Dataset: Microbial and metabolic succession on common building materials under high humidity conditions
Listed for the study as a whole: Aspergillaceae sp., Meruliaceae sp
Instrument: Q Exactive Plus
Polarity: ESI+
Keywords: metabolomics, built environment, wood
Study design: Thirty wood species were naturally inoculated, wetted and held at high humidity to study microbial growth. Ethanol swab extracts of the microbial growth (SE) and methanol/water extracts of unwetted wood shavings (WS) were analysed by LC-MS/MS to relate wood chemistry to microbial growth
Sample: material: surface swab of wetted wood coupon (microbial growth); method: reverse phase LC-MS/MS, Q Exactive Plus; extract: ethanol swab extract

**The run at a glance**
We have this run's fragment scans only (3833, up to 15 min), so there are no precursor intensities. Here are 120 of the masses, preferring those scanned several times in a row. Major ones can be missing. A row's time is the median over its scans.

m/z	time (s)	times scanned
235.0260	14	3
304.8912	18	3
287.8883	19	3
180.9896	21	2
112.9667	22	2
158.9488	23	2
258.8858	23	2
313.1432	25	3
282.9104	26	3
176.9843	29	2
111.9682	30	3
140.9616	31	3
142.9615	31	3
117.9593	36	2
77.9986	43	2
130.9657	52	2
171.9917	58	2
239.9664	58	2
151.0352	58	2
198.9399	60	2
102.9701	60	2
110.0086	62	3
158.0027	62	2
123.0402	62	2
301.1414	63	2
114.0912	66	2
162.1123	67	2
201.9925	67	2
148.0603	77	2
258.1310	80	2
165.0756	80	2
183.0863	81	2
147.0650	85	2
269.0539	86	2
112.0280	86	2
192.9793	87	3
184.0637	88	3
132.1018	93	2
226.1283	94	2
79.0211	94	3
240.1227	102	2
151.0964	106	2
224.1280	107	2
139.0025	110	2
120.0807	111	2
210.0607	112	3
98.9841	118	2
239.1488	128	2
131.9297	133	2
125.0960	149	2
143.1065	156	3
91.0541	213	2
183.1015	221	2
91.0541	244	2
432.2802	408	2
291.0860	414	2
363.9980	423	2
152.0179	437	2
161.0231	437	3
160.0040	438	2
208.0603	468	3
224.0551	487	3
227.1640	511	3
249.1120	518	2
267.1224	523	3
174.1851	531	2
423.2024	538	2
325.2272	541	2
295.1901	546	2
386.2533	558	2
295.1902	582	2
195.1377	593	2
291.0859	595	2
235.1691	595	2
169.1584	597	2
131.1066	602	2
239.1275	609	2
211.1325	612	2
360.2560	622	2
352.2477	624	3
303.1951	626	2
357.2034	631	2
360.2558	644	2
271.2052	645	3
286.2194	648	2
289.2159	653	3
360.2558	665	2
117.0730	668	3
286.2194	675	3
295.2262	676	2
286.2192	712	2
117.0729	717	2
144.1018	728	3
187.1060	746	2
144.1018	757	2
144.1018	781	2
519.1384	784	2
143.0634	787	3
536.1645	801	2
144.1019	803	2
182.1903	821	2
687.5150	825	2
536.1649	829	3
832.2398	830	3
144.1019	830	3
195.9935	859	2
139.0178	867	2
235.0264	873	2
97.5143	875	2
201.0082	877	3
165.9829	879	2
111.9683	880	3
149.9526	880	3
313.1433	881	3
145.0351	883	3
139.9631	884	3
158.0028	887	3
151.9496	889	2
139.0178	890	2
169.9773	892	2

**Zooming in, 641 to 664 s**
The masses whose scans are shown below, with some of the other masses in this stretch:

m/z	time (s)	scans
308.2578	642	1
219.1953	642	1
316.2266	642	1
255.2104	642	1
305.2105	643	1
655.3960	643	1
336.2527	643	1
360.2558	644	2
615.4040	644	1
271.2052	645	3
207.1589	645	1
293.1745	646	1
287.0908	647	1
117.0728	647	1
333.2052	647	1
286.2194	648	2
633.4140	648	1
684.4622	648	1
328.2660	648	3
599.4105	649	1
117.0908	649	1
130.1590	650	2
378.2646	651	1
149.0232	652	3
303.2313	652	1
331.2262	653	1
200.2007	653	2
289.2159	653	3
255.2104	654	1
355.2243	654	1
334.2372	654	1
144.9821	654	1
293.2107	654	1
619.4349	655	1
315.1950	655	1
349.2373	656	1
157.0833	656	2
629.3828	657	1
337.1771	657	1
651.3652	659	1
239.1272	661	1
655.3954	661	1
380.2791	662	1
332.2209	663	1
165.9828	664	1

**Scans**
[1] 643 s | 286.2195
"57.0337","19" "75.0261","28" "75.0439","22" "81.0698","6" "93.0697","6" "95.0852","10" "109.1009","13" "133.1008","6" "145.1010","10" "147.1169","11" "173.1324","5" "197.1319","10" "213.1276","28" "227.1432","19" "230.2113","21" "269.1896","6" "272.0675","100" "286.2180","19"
Small ions: 109.1009 C8H13+, 95.0852 C7H11+, 81.0698 C6H9+, 75.0439 C3H7O2+, 57.0337 C3H5O+.

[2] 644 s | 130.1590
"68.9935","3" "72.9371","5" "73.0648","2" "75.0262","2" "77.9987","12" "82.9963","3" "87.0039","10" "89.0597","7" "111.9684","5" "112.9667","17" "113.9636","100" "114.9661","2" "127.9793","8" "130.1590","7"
Tentative composition C8H20N+. Possibly formed in the source. Much of the strong signal is not assigned to this ion.

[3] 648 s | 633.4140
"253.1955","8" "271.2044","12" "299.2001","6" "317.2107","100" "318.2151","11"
Tentative composition C40H57O6+.
Fragment ions:
m/z 317.2107 C20H29O3+
m/z 299.2001 C20H27O2+
m/z 271.2044 C19H27O+
m/z 253.1955 C19H25+

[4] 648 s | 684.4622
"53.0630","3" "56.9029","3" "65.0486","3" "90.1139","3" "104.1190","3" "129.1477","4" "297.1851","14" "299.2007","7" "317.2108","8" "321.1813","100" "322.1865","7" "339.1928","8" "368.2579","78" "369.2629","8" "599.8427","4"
Ranked ion formulas (unconfirmed): C37H67NO8P+, score 0.18.

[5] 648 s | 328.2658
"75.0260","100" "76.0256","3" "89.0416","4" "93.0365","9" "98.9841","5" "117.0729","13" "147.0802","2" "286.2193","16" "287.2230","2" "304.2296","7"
Losses from the precursor: C3H6 to 286.2193. Ranked ion formulas (unconfirmed): C19H38NOS+, score 0.15.

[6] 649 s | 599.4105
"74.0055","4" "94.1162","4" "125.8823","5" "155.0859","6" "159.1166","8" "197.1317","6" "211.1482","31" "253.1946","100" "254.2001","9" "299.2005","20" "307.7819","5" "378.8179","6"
Tentative composition C40H55O4+.
Fragment ions:
m/z 299.2005 C20H27O2+
m/z 253.1946 C19H25+
m/z 211.1482 C16H19+
m/z 197.1317 C15H17+
m/z 159.1166 C12H15+
m/z 155.0859 C12H11+

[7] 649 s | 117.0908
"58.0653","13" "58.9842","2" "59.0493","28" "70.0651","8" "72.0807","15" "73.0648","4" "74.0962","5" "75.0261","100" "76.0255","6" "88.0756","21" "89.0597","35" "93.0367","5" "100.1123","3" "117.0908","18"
Composition C6H13O2+; not identified further. This ion alone may not settle the call. Much of the strong signal is not assigned to this ion.

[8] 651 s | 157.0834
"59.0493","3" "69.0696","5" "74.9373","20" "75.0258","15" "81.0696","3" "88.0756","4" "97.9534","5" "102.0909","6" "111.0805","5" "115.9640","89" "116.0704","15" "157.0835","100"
Small ions: 116.0704 C5H10NO2+.

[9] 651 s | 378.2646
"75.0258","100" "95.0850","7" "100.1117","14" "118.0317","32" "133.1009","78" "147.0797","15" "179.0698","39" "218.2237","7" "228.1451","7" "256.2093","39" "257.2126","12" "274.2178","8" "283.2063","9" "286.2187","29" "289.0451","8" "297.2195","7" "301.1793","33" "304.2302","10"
Tentative composition C22H36NO4+.

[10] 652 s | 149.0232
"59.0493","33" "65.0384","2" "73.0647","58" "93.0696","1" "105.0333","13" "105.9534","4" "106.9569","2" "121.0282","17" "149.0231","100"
Composition C8H5O3+; not identified further. A better scan would help confirm this.

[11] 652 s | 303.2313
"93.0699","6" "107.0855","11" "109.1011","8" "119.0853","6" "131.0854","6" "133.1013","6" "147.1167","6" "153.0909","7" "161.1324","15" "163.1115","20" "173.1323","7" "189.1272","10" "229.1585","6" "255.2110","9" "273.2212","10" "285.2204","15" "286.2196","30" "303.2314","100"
Composition C20H31O2+; not identified further.
Fragment ions:
m/z 303.2314 C20H31O2+ precursor
m/z 285.2204 C20H29O+ (H2O lost)
m/z 273.2212 C19H29O+ (CH2O lost)
m/z 255.2110 C19H27+ (CH4O2 lost)
m/z 229.1585 C16H21O+ (C4H10O lost)
m/z 189.1272 C13H17O+ (C7H14O lost)
m/z 173.1323 C13H17+ (C7H14O2 lost)
m/z 163.1115 C11H15O+ (C9H16O lost)
m/z 161.1324 C12H17+ (C8H14O2 lost)
m/z 153.0909 C9H13O2+ (C11H18 lost)
m/z 147.1167 C11H15+ (C9H16O2 lost)
m/z 133.1013 C10H13+ (C10H18O2 lost)
m/z 131.0854 C10H11+ (C10H20O2 lost)
m/z 119.0853 C9H11+ (C11H20O2 lost)
m/z 109.1011 C8H13+ (C12H18O2 lost)
m/z 107.0855 C8H11+ (C12H20O2 lost)
m/z 93.0699 C7H9+

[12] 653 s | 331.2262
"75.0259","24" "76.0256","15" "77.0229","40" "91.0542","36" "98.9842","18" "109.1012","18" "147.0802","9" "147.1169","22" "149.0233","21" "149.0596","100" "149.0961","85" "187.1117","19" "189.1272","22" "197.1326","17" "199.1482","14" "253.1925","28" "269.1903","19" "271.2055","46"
Likely formula C21H30O3 ([M+H]+, ion C21H31O3+).
Possible structures for C21H30O3 [M+H]+ (probability):
Totarol-19-Carboxylic Acid, Methyl Ester, COC(=O)C1(C)CCCC2(C)c3ccc(O)c(C(C)C)c3CCC12 22%
COC(=O)C1(C)CCCC2(C)c3cc(OC(C)C)ccc3CCC12 4%
Methyl 15-hydroxydehydroabietate, COC(=O)C1(C)CCCC2(C)c3ccc(C(C)(C)O)cc3CCC12 4%
COC(=O)C1(C)CCCC2(C)c3ccc(C(C)C)cc3C(O)CC12 3%
other 67%
Fragment ions:
m/z 271.2055 C19H27O+ (C2H4O2 lost)
m/z 269.1903 C19H25O+ (C2H6O2 lost)
m/z 199.1482 C15H19+ (C6H12O3 lost)
m/z 197.1326 C15H17+ (C6H14O3 lost)
m/z 189.1272 C13H17O+ (C8H14O2 lost)
m/z 187.1117 C13H15O+ (C8H16O2 lost)
m/z 149.0961 C10H13O+ (C11H18O2 lost)
m/z 149.0596 C9H9O2+ (C12H22O lost)
m/z 149.0233 C8H5O3+ (C13H26 lost)
m/z 147.1169 C11H15+ (C10H16O3 lost)
m/z 147.0802 C10H11O+ (C11H20O2 lost)
m/z 109.1012 C8H13+
m/z 91.0542 C7H7+
m/z 77.0229 C2H5O3+

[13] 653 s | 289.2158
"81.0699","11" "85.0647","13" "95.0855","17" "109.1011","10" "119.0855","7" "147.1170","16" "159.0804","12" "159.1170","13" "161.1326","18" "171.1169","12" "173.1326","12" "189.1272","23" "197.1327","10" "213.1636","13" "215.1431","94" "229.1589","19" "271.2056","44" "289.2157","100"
Composition C19H29O2+; not identified further.
Fragment ions:
m/z 289.2157 C19H29O2+ precursor
m/z 271.2056 C19H27O+ (H2O lost)
m/z 229.1589 C16H21O+ (C3H8O lost)
m/z 215.1431 C15H19O+ (C4H10O lost)
m/z 213.1636 C16H21+ (C3H8O2 lost)
m/z 189.1272 C13H17O+ (C6H12O lost)
m/z 173.1326 C13H17+ (C6H12O2 lost)
m/z 171.1169 C13H15+ (C6H14O2 lost)
m/z 161.1326 C12H17+ (C7H12O2 lost)
m/z 159.1170 C12H15+ (C7H14O2 lost)
m/z 159.0804 C11H11O+ (C8H18O lost)
m/z 147.1170 C11H15+ (C8H14O2 lost)
m/z 119.0855 C9H11+ (C10H18O2 lost)
m/z 109.1011 C8H13+ (C11H16O2 lost)
m/z 95.0855 C7H11+ (C12H18O2 lost)
m/z 85.0647 C5H9O+
m/z 81.0699 C6H9+

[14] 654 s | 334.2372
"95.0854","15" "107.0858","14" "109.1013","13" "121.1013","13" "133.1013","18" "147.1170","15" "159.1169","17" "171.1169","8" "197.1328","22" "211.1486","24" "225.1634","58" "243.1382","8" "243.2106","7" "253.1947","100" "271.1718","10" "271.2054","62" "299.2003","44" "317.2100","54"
Likely formula C20H28O3 ([M+NH4]+, ion C20H32NO3+).
Fragment ions:
m/z 317.2100 C20H29O3+ (NH3 lost)
m/z 299.2003 C20H27O2+ (H2O + NH3 lost)
m/z 271.2054 C19H27O+ (CH5NO2 lost)
m/z 253.1947 C19H25+
m/z 243.2106 C18H27+ (C2H5NO3 lost)
m/z 225.1634 C17H21+
m/z 171.1169 C13H15+ (C7H17NO3 lost)
m/z 159.1169 C12H15+ (C8H17NO3 lost)
m/z 147.1170 C11H15+ (C9H17NO3 lost)
m/z 133.1013 C10H13+
m/z 121.1013 C9H13+
m/z 109.1013 C8H13+
m/z 107.0858 C8H11+
m/z 95.0854 C7H11+

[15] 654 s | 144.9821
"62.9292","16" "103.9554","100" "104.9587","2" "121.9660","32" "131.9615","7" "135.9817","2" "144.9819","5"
Likely inorganic or metal-containing ion.

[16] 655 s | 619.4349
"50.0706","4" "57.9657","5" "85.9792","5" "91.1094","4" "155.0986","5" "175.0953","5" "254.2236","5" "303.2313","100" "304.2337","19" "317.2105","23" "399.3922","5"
Tentative composition C40H59O5+.
Fragment ions:
m/z 317.2105 C20H29O3+
m/z 303.2313 C20H31O2+
m/z 175.0953 C8H15O4+

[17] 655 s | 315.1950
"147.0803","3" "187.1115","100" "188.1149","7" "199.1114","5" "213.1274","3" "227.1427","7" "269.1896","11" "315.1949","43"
Level 2: 1,4a-dimethyl-9-oxo-7-propan-2-yl-3,4,10,10a-tetrahydro-2H-phenanthrene-1-carboxylic acid | C20H26O3 | [M+H]+ | CC(C)c1ccc2c(c1)C(=O)CC1C(C)(C(=O)O)CCCC21C. (Lipids and lipid-like molecules > Prenol lipids).
Fragment ions:
m/z 315.1949 C20H27O3+ precursor
m/z 269.1896 C19H25O+ (CH2O2 lost)
m/z 227.1427 C16H19O+ (C4H8O2 lost)
m/z 213.1274 C15H17O+ (C5H10O2 lost)
m/z 199.1114 C14H15O+ (C6H12O2 lost)
m/z 187.1115 C13H15O+ (C7H12O2 lost)
m/z 147.0803 C10H11O+ (C10H16O2 lost)

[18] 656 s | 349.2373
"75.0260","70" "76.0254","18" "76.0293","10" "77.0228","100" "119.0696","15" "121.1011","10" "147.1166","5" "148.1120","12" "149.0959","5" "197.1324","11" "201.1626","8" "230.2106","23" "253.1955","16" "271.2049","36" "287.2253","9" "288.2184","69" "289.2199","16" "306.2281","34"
Composition C21H33O4+; not identified further. This ion alone may not settle the call. Much of the strong signal is not assigned to this ion.

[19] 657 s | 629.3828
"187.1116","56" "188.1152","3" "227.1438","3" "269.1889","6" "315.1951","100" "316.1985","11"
Appears at about the same time as scan 17, and the two masses fit one molecule, C20H26O3, as [M+H]+ there and [2M+H]+ here. The ion is then C40H53O6+.
Fragment ions:
m/z 315.1951 C20H27O3+
m/z 269.1889 C19H25O+
m/z 187.1116 C13H15O+

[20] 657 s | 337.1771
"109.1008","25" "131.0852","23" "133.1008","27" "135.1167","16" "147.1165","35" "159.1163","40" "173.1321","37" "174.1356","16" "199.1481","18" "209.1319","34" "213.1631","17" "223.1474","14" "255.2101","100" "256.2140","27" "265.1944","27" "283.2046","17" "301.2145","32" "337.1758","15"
Appears at about the same time as scan 17, and together they fit one molecule, C20H26O3, as [M+H]+ there and [M+Na]+ here. Without that clue: Small ions: 173.1321 C13H17+, 159.1163 C12H15+, 147.1165 C11H15+, 135.1167 C10H15+, 133.1008 C10H13+, 131.0852 C10H11+, 109.1008 C8H13+.

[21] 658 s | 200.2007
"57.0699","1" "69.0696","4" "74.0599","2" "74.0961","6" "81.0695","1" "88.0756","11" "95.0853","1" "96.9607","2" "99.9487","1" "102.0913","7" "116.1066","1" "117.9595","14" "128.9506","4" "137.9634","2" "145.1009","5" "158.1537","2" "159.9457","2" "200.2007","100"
Likely formula C12H25NO ([M+H]+, ion C12H26NO+).
Possible structures for C12H25NO [M+H]+ (probability):
N,N-diethyloctanamide, CCCCCCCC(=O)N(CC)CC 10%
Dodecanamide, CCCCCCCCCCCC(N)=O 5%
other 85%
Fragment ions:
m/z 200.2007 C12H26NO+ precursor
m/z 158.1537 C9H20NO+ (C3H6 lost)
m/z 116.1066 C6H14NO+ (C6H12 lost)
m/z 102.0913 C5H12NO+ (C7H14 lost)
m/z 95.0853 C7H11+
m/z 88.0756 C4H10NO+ (C8H16 lost)
m/z 81.0695 C6H9+
m/z 74.0961 C4H12N+ (C8H14O lost)
m/z 74.0599 C3H8NO+ (C9H18 lost)
m/z 69.0696 C5H9+ (C7H17NO lost)
m/z 57.0699 C4H9+ (C8H17NO lost)

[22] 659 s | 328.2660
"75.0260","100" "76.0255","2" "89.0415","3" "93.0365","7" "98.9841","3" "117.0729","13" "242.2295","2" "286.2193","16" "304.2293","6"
Losses from the precursor: C3H6 to 286.2193. Ranked ion formulas (unconfirmed): C19H38NOS+, score 0.42.

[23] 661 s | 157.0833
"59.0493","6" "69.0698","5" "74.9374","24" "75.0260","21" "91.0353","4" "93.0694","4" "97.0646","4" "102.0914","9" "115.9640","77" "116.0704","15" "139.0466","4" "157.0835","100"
Small ions: 116.0704 C5H10NO2+, 59.0493 C3H7O+.

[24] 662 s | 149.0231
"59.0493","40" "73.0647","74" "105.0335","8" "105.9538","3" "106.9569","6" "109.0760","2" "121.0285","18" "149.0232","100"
Composition C8H5O3+; not identified further. A better scan would help confirm this.

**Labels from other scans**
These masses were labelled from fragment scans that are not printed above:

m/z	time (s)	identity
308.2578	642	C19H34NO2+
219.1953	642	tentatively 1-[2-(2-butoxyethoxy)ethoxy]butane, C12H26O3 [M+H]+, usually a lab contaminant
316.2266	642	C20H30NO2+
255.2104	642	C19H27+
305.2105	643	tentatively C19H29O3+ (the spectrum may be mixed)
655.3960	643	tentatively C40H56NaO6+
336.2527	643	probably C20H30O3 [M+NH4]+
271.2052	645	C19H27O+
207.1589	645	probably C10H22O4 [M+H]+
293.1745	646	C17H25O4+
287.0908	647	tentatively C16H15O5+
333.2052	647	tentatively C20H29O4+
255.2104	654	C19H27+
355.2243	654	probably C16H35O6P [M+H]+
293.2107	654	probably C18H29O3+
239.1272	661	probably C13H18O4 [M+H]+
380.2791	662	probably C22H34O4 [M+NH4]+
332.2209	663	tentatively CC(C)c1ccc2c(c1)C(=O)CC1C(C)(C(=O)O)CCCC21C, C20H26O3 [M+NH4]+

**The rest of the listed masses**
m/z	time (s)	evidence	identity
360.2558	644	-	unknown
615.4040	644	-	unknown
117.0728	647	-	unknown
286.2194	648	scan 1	unknown
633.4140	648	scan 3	tentatively C40H57O6+
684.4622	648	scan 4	unknown
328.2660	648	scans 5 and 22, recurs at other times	unknown (perhaps background, or a peak's tail)
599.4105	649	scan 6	tentatively C40H55O4+
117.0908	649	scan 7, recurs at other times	probably C6H13O2+ (the spectrum may be mixed) (perhaps background, or a peak's tail)
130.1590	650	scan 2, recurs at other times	tentatively C8H20N+ (the spectrum may be mixed) (perhaps background, or a peak's tail)
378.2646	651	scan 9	tentatively C22H36NO4+
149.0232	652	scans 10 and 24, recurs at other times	probably C8H5O3+ (perhaps background, or a peak's tail)
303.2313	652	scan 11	C20H31O2+
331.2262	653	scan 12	probably C21H30O3 [M+H]+
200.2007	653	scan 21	probably C12H25NO [M+H]+
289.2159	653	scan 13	C19H29O2+
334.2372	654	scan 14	probably C20H28O3 [M+NH4]+
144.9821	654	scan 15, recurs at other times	probably an inorganic or metal-containing ion (perhaps background, or a peak's tail)
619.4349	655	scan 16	tentatively C40H59O5+
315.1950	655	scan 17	putatively 1,4a-dimethyl-9-oxo-7-propan-2-yl-3,4,10,10a-tetrahydro-2H-phenanthrene-1-carboxylic acid, C20H26O3 [M+H]+
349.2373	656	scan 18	probably C21H33O4+ (the spectrum may be mixed)
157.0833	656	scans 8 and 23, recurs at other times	unknown (perhaps background, or a peak's tail)
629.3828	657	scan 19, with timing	probably [2M+H]+ of the molecule that gives 315.1950 (C20H26O3)
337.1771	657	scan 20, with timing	probably [M+Na]+ of the molecule that gives 315.1950 (C20H26O3)
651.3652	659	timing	probably [2M+Na]+ of the molecule that gives 315.1950 (C20H26O3)
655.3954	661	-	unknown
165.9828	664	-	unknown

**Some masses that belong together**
- At 655 s, 4 masses probably come from one molecule, putatively 1,4a-dimethyl-9-oxo-7-propan-2-yl-3,4,10,10a-tetrahydro-2H-phenanthrene-1-carboxylic acid (C20H26O3): 315.1950 [M+H]+, 337.1771 [M+Na]+, 629.3828 [2M+H]+ and 651.3652 [2M+Na]+.